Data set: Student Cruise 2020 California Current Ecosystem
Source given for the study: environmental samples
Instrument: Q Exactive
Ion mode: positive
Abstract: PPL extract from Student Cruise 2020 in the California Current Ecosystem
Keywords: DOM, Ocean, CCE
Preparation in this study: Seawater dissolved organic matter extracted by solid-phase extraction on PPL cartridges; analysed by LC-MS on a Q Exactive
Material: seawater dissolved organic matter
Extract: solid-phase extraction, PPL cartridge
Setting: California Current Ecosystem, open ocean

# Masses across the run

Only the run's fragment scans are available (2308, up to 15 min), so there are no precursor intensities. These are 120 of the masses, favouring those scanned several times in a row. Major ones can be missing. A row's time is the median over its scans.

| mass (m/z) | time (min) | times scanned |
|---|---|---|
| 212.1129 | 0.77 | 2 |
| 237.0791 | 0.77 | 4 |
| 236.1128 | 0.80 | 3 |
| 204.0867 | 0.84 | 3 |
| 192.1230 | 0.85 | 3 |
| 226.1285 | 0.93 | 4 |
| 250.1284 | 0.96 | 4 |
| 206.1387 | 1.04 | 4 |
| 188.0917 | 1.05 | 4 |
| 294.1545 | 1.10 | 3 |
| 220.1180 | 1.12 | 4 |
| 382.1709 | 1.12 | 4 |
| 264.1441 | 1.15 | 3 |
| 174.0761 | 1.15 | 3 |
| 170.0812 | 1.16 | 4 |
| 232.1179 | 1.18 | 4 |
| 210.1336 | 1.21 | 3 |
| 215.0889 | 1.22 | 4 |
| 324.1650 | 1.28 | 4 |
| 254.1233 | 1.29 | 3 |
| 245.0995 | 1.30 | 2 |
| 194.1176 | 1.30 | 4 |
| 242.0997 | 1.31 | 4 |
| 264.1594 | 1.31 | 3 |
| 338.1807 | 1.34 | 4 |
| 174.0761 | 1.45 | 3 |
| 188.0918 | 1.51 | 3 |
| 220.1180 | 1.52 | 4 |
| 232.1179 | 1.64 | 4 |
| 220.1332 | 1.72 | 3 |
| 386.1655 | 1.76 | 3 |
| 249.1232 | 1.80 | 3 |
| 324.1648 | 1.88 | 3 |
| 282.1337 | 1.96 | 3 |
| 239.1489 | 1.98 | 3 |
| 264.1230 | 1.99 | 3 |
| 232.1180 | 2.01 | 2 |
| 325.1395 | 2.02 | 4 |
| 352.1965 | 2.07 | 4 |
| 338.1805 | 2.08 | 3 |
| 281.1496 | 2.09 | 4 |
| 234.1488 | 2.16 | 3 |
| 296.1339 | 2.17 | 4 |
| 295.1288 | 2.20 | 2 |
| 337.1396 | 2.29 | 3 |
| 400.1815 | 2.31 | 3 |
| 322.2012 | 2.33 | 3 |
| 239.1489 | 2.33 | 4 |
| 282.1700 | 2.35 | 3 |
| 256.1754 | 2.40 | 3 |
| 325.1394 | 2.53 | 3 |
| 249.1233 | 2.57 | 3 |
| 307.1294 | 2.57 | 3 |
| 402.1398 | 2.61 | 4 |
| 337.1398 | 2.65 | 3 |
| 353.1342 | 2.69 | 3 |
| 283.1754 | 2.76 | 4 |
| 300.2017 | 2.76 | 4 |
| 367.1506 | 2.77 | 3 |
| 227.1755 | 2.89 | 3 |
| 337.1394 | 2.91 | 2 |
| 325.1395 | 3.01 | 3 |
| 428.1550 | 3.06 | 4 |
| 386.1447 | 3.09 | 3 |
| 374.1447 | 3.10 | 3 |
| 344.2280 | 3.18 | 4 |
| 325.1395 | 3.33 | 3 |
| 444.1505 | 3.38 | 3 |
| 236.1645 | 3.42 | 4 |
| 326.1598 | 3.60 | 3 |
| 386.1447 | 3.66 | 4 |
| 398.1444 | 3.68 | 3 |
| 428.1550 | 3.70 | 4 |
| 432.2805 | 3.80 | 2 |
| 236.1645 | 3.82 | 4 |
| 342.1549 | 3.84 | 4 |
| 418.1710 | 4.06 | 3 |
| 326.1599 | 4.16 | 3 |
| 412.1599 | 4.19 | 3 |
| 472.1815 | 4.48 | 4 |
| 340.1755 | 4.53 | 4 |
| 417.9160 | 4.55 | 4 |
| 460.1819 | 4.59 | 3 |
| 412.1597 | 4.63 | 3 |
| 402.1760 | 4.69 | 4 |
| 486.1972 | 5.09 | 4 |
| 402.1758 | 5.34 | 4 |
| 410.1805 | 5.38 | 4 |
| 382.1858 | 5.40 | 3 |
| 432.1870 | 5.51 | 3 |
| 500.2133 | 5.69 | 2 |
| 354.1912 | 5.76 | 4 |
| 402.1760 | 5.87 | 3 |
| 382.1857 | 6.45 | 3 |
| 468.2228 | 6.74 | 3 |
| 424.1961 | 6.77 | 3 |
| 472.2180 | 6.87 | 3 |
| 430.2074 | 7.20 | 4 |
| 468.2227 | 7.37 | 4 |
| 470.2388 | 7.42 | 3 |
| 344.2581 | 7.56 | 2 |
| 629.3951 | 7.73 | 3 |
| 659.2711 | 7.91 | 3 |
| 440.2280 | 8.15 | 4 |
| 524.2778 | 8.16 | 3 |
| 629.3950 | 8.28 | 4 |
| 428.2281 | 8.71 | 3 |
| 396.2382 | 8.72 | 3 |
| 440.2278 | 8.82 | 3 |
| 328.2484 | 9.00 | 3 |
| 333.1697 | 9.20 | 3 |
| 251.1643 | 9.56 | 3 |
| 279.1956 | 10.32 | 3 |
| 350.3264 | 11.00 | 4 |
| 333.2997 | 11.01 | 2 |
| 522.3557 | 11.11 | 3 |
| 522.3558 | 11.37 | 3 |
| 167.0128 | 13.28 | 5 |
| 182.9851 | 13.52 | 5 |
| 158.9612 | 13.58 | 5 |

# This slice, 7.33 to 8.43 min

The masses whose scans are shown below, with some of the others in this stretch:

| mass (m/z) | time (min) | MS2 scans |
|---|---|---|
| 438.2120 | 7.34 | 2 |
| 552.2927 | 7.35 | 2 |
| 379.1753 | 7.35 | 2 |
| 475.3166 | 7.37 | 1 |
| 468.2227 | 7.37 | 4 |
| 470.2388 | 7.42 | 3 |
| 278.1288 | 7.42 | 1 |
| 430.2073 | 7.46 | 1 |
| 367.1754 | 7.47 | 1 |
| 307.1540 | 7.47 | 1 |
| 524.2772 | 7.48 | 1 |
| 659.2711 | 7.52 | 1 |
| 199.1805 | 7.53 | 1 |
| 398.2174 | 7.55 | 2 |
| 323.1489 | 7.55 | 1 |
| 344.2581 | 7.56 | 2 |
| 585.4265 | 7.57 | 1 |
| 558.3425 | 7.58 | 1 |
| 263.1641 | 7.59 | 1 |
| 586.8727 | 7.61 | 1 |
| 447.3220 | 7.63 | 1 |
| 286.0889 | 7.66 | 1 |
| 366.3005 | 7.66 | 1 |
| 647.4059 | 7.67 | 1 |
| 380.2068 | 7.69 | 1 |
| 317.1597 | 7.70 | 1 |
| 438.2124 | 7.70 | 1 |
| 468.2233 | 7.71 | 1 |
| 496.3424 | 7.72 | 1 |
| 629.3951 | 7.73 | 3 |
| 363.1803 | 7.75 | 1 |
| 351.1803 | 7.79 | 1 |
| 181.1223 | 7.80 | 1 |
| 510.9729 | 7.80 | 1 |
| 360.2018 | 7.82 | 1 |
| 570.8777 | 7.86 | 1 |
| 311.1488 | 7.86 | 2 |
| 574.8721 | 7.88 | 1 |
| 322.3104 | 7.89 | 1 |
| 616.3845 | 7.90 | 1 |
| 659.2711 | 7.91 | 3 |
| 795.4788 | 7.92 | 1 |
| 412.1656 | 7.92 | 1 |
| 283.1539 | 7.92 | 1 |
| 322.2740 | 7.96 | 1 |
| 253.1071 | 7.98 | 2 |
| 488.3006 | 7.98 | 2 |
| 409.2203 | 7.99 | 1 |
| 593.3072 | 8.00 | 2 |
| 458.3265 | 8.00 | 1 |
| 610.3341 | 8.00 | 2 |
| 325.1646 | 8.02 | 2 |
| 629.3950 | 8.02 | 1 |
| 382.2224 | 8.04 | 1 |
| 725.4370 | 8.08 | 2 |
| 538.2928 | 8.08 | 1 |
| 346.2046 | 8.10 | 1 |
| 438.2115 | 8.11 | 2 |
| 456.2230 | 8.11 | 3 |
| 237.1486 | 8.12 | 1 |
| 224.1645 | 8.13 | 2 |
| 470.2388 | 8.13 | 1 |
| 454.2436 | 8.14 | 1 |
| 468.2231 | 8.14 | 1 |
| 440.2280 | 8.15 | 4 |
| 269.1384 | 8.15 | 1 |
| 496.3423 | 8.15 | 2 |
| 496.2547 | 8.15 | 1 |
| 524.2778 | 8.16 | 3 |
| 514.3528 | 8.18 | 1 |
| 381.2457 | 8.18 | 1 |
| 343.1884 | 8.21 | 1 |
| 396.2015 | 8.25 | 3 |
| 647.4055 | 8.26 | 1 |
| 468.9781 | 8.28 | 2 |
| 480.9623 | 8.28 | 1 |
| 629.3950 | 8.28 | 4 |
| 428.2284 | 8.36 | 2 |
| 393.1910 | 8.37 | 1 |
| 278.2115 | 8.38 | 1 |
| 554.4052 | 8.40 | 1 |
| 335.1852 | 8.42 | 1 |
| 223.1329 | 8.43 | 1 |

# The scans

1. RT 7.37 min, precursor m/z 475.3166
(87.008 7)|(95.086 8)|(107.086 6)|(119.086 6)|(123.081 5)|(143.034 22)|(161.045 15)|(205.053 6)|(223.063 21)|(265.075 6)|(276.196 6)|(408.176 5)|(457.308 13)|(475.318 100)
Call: Precursor ion composition C27H43N2O5+; no structure assigned.
Peaks:
  m/z 87.008 C3H3O3+
  m/z 95.086 C7H11+
  m/z 107.086 C8H11+
  m/z 119.086 C9H11+
  m/z 123.081 C8H11O+
  m/z 143.034 C6H7O4+
  m/z 161.045 C6H9O5+
  m/z 223.063 C14H9NO2+•
  m/z 276.196 C17H26NO2+
  m/z 457.308 C27H41N2O4+ loss of H2O
  m/z 475.318 precursor

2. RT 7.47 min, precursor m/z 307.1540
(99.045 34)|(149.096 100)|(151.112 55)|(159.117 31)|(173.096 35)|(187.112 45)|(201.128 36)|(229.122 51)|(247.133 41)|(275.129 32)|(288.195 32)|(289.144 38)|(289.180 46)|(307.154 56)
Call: Ion formula C17H23O5+; adduct and structure open.
Peaks:
  m/z 99.045 C5H7O2+
  m/z 149.096 C10H13O+
  m/z 151.112 C10H15O+
  m/z 159.117 C12H15+
  m/z 173.096 C12H13O+
  m/z 187.112 C13H15O+
  m/z 201.128 C14H17O+
  m/z 229.122 C15H17O2+ loss of C2H6O3
  m/z 247.133 C15H19O3+ loss of C2H4O2
  m/z 275.129 C16H19O4+ loss of CH4O
  m/z 289.144 C17H21O4+ loss of H2O
  m/z 307.154 precursor

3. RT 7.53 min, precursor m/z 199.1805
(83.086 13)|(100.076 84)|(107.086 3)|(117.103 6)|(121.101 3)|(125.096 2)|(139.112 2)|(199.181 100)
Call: C11H23N2O+; most likely C11H22N2O as [M+H]+. No structure assigned.
Peaks:
  m/z 83.086 C6H11+
  m/z 100.076 C5H10NO+ loss of C6H13N
  m/z 117.103 C5H13N2O+ loss of C6H10
  m/z 199.181 precursor

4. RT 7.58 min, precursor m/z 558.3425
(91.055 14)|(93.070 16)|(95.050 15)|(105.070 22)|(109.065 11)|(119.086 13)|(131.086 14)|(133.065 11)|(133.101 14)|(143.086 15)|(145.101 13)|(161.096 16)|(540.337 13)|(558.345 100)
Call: Ion formula C32H48NO7+; adduct and structure open.
Peaks:
  m/z 91.055 C7H7+
  m/z 93.070 C7H9+
  m/z 95.050 C6H7O+
  m/z 105.070 C8H9+
  m/z 109.065 C7H9O+
  m/z 119.086 C9H11+
  m/z 131.086 C10H11+
  m/z 133.065 C9H9O+
  m/z 133.101 C10H13+
  m/z 143.086 C11H11+
  m/z 145.101 C11H13+
  m/z 161.096 C11H13O+
  m/z 558.345 precursor

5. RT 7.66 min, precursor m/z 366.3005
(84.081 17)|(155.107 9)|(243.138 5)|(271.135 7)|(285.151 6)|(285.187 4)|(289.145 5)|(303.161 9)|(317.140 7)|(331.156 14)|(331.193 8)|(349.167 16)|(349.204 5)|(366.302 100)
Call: Ion formula C22H40NO3+; adduct and structure open.

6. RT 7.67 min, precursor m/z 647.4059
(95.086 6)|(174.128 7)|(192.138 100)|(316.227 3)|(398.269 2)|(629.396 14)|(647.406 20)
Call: Formula only (level 4): C39H54N2O6, [M+H]+.
Peaks:
  m/z 95.086 C7H11+
  m/z 174.128 C12H16N+
  m/z 192.138 C12H18NO+
  m/z 629.396 C39H53N2O5+ loss of H2O
  m/z 647.406 precursor

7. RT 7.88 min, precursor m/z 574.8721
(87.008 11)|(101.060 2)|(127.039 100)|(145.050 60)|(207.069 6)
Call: By mass alone: 127.039 C6H7O3+, 87.008 C3H3O3+.

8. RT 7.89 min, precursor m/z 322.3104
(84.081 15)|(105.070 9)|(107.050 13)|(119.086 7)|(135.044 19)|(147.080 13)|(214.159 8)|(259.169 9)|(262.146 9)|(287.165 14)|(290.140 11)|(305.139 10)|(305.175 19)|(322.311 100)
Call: By mass alone: 119.086 C9H11+, 107.050 C7H7O+, 105.070 C8H9+, 84.081 C5H10N+. Commonly read as 84.081 (lysine or pipecolate immonium), though other structures fit.

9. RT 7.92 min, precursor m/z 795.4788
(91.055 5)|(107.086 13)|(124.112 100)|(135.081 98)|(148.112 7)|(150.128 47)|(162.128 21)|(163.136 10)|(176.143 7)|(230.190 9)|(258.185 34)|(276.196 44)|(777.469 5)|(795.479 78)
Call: By mass alone: 162.128 C11H16N+, 150.128 C10H16N+, 135.081 C9H11O+, 124.112 C8H14N+, 107.086 C8H11+, 91.055 C7H7+.

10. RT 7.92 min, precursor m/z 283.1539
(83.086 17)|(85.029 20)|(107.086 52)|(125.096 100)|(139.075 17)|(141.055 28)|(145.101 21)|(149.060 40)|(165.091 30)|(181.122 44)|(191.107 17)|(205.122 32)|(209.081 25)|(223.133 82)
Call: C15H23O5+; most likely C15H22O5 as [M+H]+. No structure assigned.
Peaks:
  m/z 83.086 C6H11+
  m/z 85.029 C4H5O2+
  m/z 107.086 C8H11+
  m/z 125.096 C8H13O+
  m/z 139.075 C8H11O2+
  m/z 141.055 C7H9O3+
  m/z 145.101 C11H13+
  m/z 149.060 C9H9O2+
  m/z 165.091 C10H13O2+
  m/z 181.122 C11H17O2+
  m/z 191.107 C12H15O2+ loss of C3H8O3
  m/z 205.122 C13H17O2+ loss of C2H6O3
  m/z 209.081 C11H13O4+ loss of C4H10O
  m/z 223.133 C13H19O3+ loss of C2H4O2

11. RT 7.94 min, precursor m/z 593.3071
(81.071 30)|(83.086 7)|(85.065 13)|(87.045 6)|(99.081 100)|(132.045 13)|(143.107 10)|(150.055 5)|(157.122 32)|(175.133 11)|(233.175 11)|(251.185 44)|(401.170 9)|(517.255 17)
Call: C30H45N2O10+; most likely C30H44N2O10 as [M+H]+. No structure assigned.
Peaks:
  m/z 81.071 C6H9+
  m/z 83.086 C6H11+
  m/z 85.065 C5H9O+
  m/z 87.045 C4H7O2+
  m/z 99.081 C6H11O+
  m/z 132.045 C8H6NO+
  m/z 143.107 C8H15O2+
  m/z 150.055 C8H8NO2+
  m/z 157.122 C9H17O2+
  m/z 175.133 C9H19O3+
  m/z 233.175 C12H25O4+
  m/z 251.185 C12H27O5+
  m/z 517.255 C27H37N2O8+ loss of C3H8O2

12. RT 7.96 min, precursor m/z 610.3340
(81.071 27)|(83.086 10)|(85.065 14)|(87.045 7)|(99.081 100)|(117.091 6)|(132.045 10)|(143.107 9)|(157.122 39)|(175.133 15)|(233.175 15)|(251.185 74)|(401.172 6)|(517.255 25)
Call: Appears at about the same time as scan 11, and the two masses fit one molecule, C30H44N2O10, as [M+H]+ there and [M+NH4]+ here. That would make the ion C30H48N3O10+.
Peaks:
  m/z 81.071 C6H9+
  m/z 83.086 C6H11+
  m/z 85.065 C5H9O+
  m/z 87.045 C4H7O2+
  m/z 99.081 C6H11O+
  m/z 117.091 C6H13O2+
  m/z 132.045 C8H6NO+
  m/z 143.107 C8H15O2+
  m/z 157.122 C9H17O2+
  m/z 175.133 C9H19O3+
  m/z 233.175 C12H25O4+
  m/z 251.185 C12H27O5+
  m/z 517.255 C27H37N2O8+

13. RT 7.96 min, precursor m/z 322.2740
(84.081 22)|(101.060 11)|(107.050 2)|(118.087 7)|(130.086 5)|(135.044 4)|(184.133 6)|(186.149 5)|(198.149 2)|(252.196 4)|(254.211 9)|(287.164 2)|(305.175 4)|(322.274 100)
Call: Ion formula probably C20H36NO2+.
Peaks:
  m/z 84.081 C5H10N+
  m/z 101.060 C5H9O2+
  m/z 107.050 C7H7O+
  m/z 118.087 C5H12NO2+
  m/z 130.086 C6H12NO2+
  m/z 135.044 C8H7O2+
  m/z 184.133 C10H18NO2+
  m/z 186.149 C10H20NO2+
  m/z 198.149 C11H20NO2+
  m/z 252.196 C15H26NO2+ loss of C5H10
  m/z 254.211 C15H28NO2+ loss of C5H8
  m/z 322.274 precursor

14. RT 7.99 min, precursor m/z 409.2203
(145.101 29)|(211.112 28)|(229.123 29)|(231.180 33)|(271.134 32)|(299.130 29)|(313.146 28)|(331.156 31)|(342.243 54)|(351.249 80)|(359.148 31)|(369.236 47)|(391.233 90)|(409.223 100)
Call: Ion formula probably C20H34NaO7+. This ion alone may not settle the call.

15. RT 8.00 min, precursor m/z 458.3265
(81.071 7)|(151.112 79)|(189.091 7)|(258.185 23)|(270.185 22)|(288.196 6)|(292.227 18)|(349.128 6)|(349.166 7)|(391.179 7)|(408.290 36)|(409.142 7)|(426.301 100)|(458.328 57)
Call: Ion formula C28H44NO4+; adduct and structure open.
Peaks:
  m/z 81.071 C6H9+
  m/z 151.112 C10H15O+
  m/z 189.091 C12H13O2+
  m/z 258.185 C17H24NO+
  m/z 270.185 C18H24NO+
  m/z 292.227 C18H30NO2+
  m/z 408.290 C27H38NO2+
  m/z 426.301 C27H40NO3+ loss of CH4O
  m/z 458.328 precursor

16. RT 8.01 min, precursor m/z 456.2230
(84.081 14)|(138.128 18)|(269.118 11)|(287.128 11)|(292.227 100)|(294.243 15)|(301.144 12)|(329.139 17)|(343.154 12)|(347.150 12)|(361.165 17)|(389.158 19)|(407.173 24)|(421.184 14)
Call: C22H34NO9+; most likely C22H30O9 as [M+NH4]+. No structure assigned.

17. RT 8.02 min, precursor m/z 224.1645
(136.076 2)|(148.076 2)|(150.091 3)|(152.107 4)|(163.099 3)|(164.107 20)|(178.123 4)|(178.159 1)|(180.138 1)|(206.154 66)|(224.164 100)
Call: C13H22NO2+; most likely C13H21NO2 as [M+H]+. No structure assigned.
Peaks:
  m/z 150.091 C9H12NO+ loss of C4H10O
  m/z 152.107 C9H14NO+ loss of C4H8O
  m/z 164.107 C10H14NO+ loss of C3H8O
  m/z 178.123 C11H16NO+ loss of C2H6O
  m/z 206.154 C13H20NO+ loss of H2O
  m/z 224.164 precursor

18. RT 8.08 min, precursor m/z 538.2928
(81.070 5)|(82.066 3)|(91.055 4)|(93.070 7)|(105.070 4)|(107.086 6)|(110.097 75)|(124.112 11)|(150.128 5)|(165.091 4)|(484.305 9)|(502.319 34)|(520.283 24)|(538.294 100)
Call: Formula candidates: C29H45ClNO6+, score 0.15. Mass differences fit H2O to 520.283. By mass alone: 150.128 C10H16N+, 124.112 C8H14N+, 110.097 C7H12N+, 107.086 C8H11+, 105.070 C8H9+, 93.070 C7H9+, 91.055 C7H7+, 81.070 C6H9+.

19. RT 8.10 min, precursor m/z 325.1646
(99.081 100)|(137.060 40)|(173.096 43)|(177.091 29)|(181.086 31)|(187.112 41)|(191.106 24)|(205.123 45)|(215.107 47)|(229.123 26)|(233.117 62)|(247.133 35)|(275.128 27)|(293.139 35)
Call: C17H25O6+; most likely C17H24O6 as [M+H]+. No structure assigned.
Peaks:
  m/z 99.081 C6H11O+
  m/z 137.060 C8H9O2+
  m/z 173.096 C12H13O+
  m/z 177.091 C11H13O2+
  m/z 181.086 C10H13O3+
  m/z 187.112 C13H15O+
  m/z 191.106 C12H15O2+
  m/z 205.123 C13H17O2+
  m/z 215.107 C14H15O2+
  m/z 229.123 C15H17O2+
  m/z 233.117 C14H17O3+ loss of C3H8O3
  m/z 247.133 C15H19O3+ loss of C2H6O3
  m/z 275.128 C16H19O4+
  m/z 293.139 C16H21O5+ loss of CH4O

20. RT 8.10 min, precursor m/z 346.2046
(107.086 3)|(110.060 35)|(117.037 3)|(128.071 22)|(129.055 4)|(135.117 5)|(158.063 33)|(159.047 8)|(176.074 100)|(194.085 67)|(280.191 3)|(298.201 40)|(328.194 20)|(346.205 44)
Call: Ion formula probably C17H32NO4S+.
Peaks:
  m/z 110.060 C6H8NO+
  m/z 128.071 C6H10NO2+
  m/z 129.055 C6H9O3+
  m/z 135.117 C10H15+
  m/z 158.063 C7H12NOS+
  m/z 159.047 C7H11O2S+
  m/z 176.074 C7H14NO2S+
  m/z 194.085 C7H16NO3S+
  m/z 346.205 precursor

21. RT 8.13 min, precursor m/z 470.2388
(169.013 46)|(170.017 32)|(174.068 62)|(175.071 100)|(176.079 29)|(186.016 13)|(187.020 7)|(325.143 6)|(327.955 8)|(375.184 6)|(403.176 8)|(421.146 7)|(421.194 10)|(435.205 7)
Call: C23H36NO9+; most likely C23H32O9 as [M+NH4]+. No structure assigned.

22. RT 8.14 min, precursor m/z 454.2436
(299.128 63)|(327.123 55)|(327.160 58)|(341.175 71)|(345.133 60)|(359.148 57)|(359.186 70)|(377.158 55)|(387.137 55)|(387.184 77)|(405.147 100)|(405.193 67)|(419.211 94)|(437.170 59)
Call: C23H36NO8+; most likely C23H32O8 as [M+NH4]+. No structure assigned.

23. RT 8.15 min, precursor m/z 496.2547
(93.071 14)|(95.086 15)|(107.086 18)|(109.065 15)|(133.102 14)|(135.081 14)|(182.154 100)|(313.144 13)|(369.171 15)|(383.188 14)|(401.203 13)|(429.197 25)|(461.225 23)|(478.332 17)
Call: Ion formula probably C25H38NO9+.
Peaks:
  m/z 93.071 C7H9+
  m/z 95.086 C7H11+
  m/z 107.086 C8H11+
  m/z 109.065 C7H9O+
  m/z 133.102 C10H13+
  m/z 135.081 C9H11O+
  m/z 182.154 C11H20NO+
  m/z 369.171 C22H25O5+
  m/z 383.188 C23H27O5+

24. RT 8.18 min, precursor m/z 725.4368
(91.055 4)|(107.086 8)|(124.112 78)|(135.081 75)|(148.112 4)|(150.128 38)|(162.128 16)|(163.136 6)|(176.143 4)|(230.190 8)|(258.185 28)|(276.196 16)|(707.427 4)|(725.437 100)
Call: By mass alone: 150.128 C10H16N+, 135.081 C9H11O+, 124.112 C8H14N+, 107.086 C8H11+.

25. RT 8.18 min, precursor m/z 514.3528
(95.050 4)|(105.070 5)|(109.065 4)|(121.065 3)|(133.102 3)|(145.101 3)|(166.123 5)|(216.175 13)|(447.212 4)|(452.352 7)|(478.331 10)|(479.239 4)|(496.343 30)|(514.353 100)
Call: C31H48NO5+; most likely C31H47NO5 as [M+H]+. No structure assigned.
Peaks:
  m/z 95.050 C6H7O+
  m/z 105.070 C8H9+
  m/z 109.065 C7H9O+
  m/z 121.065 C8H9O+
  m/z 133.102 C10H13+
  m/z 145.101 C11H13+
  m/z 166.123 C10H16NO+
  m/z 216.175 C15H22N+
  m/z 496.343 C31H46NO4+ loss of H2O
  m/z 514.353 precursor

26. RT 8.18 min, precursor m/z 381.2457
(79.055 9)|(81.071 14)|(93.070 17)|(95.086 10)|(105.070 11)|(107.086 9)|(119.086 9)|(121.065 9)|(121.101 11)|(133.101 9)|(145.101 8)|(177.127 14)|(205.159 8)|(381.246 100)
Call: By mass alone: 145.101 C11H13+, 133.101 C10H13+, 121.101 C9H13+, 121.065 C8H9O+, 119.086 C9H11+, 107.086 C8H11+, 105.070 C8H9+, 95.086 C7H11+, 93.070 C7H9+, 81.071 C6H9+, 79.055 C6H7+.

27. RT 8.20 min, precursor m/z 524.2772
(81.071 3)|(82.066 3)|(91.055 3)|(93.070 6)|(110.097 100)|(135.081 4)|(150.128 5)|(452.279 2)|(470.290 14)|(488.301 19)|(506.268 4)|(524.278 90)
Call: Mass differences fit HCl to 488.301. By mass alone: 150.128 C10H16N+, 110.097 C7H12N+, 93.070 C7H9+.

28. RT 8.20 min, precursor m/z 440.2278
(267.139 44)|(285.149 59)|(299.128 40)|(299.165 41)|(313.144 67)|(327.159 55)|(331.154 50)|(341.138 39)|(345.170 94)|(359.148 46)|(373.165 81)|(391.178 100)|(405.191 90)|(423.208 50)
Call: C22H34NO8+; most likely C22H30O8 as [M+NH4]+. No structure assigned.

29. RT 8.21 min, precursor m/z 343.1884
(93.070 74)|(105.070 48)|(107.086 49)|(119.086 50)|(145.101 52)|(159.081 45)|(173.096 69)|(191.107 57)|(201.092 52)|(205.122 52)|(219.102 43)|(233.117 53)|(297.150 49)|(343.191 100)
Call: Ion formula probably C21H27O4+.
Peaks:
  m/z 93.070 C7H9+
  m/z 105.070 C8H9+
  m/z 107.086 C8H11+
  m/z 119.086 C9H11+
  m/z 145.101 C11H13+
  m/z 159.081 C11H11O+
  m/z 173.096 C12H13O+
  m/z 191.107 C12H15O2+
  m/z 201.092 C13H13O2+
  m/z 205.122 C13H17O2+
  m/z 219.102 C13H15O3+
  m/z 233.117 C14H17O3+
  m/z 297.150 C19H21O3+ loss of C2H6O
  m/z 343.191 precursor

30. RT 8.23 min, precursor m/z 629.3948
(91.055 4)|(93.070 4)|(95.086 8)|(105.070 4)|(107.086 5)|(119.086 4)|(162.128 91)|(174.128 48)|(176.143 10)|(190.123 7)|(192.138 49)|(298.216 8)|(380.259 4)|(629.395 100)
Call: By mass alone: 174.128 C12H16N+, 107.086 C8H11+, 95.086 C7H11+.

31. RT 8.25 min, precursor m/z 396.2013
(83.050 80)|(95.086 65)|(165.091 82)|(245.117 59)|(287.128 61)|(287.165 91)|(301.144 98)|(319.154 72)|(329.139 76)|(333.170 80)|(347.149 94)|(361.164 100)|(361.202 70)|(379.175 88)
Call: Ion formula C20H30NO7+; adduct and structure open.
Peaks:
  m/z 83.050 C5H7O+
  m/z 95.086 C7H11+
  m/z 165.091 C10H13O2+
  m/z 245.117 C15H17O3+
  m/z 287.128 C17H19O4+
  m/z 287.165 C18H23O3+
  m/z 301.144 C18H21O4+
  m/z 319.154 C18H23O5+ loss of C2H7NO2
  m/z 329.139 C19H21O5+
  m/z 333.170 C19H25O5+ loss of CH5NO2
  m/z 347.149 C19H23O6+

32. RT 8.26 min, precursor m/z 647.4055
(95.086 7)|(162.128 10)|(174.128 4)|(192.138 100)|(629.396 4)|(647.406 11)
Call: Formula candidates: C39H55N2O6+, score 0.74. The first would be C39H54N2O6 as [M+H]+. If C39H55N2O6+: peaks explained: 629.396 C39H53N2O5+, 192.138 C12H18NO+, 174.128 C12H16N+, 162.128 C11H16N+, 95.086 C7H11+.

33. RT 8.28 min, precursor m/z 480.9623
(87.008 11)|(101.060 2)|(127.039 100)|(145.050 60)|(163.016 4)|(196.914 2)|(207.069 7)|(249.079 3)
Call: By mass alone: 127.039 C6H7O3+, 87.008 C3H3O3+.

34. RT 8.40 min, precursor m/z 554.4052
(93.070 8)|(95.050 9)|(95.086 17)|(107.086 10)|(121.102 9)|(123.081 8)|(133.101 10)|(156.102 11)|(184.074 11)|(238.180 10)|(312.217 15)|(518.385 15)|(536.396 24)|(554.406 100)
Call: Ion C31H56NO7+; neutral C31H55NO7, RDBE 5; structure open.
Peaks:
  m/z 93.070 C7H9+
  m/z 95.050 C6H7O+
  m/z 95.086 C7H11+
  m/z 107.086 C8H11+
  m/z 121.102 C9H13+
  m/z 123.081 C8H11O+
  m/z 133.101 C10H13+
  m/z 156.102 C8H14NO2+
  m/z 238.180 C14H24NO2+
  m/z 312.217 C17H30NO4+
  m/z 518.385 C31H52NO5+ loss of 2 H2O
  m/z 536.396 C31H54NO6+ loss of H2O
  m/z 554.406 precursor

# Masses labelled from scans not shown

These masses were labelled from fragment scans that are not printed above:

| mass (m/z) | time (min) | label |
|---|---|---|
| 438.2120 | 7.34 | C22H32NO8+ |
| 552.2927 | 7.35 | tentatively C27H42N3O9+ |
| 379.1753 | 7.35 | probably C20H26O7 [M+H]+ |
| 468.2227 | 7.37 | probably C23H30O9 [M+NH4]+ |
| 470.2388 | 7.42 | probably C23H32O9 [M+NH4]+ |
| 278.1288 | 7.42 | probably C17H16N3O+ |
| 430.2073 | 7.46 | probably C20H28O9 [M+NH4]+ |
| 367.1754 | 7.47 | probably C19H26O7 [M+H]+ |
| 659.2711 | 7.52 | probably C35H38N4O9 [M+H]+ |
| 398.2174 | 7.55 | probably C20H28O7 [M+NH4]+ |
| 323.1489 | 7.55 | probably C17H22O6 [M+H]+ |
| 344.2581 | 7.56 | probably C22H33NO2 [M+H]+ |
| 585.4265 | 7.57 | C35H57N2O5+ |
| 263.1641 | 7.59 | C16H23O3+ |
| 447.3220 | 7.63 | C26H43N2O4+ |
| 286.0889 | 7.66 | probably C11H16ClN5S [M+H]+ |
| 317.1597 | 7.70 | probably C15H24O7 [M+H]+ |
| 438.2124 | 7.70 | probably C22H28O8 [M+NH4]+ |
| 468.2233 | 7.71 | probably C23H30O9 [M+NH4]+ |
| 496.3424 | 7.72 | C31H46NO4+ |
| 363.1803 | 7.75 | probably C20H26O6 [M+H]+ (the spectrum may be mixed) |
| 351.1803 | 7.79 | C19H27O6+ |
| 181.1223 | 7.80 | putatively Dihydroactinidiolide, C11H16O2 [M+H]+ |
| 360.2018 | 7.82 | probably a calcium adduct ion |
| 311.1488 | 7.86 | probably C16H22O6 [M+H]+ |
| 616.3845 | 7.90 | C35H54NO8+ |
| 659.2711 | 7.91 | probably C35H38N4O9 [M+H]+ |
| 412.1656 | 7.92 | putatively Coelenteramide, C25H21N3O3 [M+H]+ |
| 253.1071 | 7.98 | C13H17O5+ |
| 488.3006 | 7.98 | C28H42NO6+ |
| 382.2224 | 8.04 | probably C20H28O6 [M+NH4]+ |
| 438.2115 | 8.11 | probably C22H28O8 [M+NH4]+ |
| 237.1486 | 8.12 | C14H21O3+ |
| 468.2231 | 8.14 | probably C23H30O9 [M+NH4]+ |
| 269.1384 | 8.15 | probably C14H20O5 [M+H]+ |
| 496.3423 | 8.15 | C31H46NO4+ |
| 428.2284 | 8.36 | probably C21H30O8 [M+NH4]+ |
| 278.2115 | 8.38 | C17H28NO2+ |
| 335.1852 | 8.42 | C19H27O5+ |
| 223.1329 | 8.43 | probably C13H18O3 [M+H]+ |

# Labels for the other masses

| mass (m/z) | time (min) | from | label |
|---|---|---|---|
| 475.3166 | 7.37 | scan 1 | C27H43N2O5+ |
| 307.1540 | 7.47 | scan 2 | C17H23O5+ |
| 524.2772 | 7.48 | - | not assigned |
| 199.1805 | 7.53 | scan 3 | probably C11H22N2O [M+H]+ |
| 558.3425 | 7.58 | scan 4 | C32H48NO7+ |
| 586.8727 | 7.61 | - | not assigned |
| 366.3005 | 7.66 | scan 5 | probably C22H40NO3+ |
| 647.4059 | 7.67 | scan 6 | probably C39H54N2O6 [M+H]+ |
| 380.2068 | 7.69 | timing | probably [M+NH4]+ of the molecule that gives 363.1803 (C20H26O6) |
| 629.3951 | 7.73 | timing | probably [M+H-H2O]+ of the molecule that gives 647.4059 (C39H54N2O6) |
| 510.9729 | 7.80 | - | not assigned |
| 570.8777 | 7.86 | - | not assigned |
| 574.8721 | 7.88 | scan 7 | not assigned |
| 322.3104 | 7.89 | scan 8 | not assigned |
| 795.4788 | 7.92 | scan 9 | not assigned |
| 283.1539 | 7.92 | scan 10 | probably C15H22O5 [M+H]+ |
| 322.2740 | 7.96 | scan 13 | tentatively C20H36NO2+ |
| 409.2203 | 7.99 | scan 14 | tentatively C20H34NaO7+ |
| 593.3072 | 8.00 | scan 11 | probably C30H44N2O10 [M+H]+ |
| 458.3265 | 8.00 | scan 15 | C28H44NO4+ |
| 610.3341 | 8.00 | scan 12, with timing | probably [M+NH4]+ of the molecule that gives 593.3072 (C30H44N2O10) |
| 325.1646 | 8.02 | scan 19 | probably C17H24O6 [M+H]+ |
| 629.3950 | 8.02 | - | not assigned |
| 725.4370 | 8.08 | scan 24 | not assigned |
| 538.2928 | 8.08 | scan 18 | not assigned |
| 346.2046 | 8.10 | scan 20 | tentatively C17H32NO4S+ |
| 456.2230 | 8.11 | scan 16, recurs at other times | probably C22H30O9 [M+NH4]+ (perhaps background, or a peak's tail) |
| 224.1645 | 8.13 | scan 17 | probably C13H21NO2 [M+H]+ |
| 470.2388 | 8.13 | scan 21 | probably C23H32O9 [M+NH4]+ |
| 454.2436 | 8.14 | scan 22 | probably C23H32O8 [M+NH4]+ |
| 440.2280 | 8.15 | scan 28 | probably C22H30O8 [M+NH4]+ |
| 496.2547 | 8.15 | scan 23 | tentatively C25H38NO9+ |
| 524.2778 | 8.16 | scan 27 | not assigned |
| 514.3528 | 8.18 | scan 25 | probably C31H47NO5 [M+H]+ |
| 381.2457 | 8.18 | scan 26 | not assigned |
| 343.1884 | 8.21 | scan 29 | tentatively C21H27O4+ |
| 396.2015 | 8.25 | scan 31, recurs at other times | C20H30NO7+ (perhaps background, or a peak's tail) |
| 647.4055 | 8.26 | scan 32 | not assigned |
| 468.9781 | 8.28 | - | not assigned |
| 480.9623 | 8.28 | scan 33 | not assigned |
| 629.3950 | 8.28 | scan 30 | not assigned |
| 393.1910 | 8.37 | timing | probably [M+H-H2O]+ of the molecule that gives 428.2284 (C21H30O8) |
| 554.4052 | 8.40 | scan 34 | C31H56NO7+ |

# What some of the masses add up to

- At 7.67 min, 2 masses probably come from one molecule, C39H54N2O6: 647.4059 [M+H]+ and 629.3951 [M+H-H2O]+.
- At 7.75 min, 2 masses probably come from one molecule, C20H26O6: 363.1803 [M+H]+ and 380.2068 [M+NH4]+.
- At 8.00 min, 2 masses probably come from one molecule, C30H44N2O10: 593.3072 [M+H]+ and 610.3341 [M+NH4]+.
- At 8.36 min, 2 masses probably come from one molecule, C21H30O8: 428.2284 [M+NH4]+ and 393.1910 [M+H-H2O]+.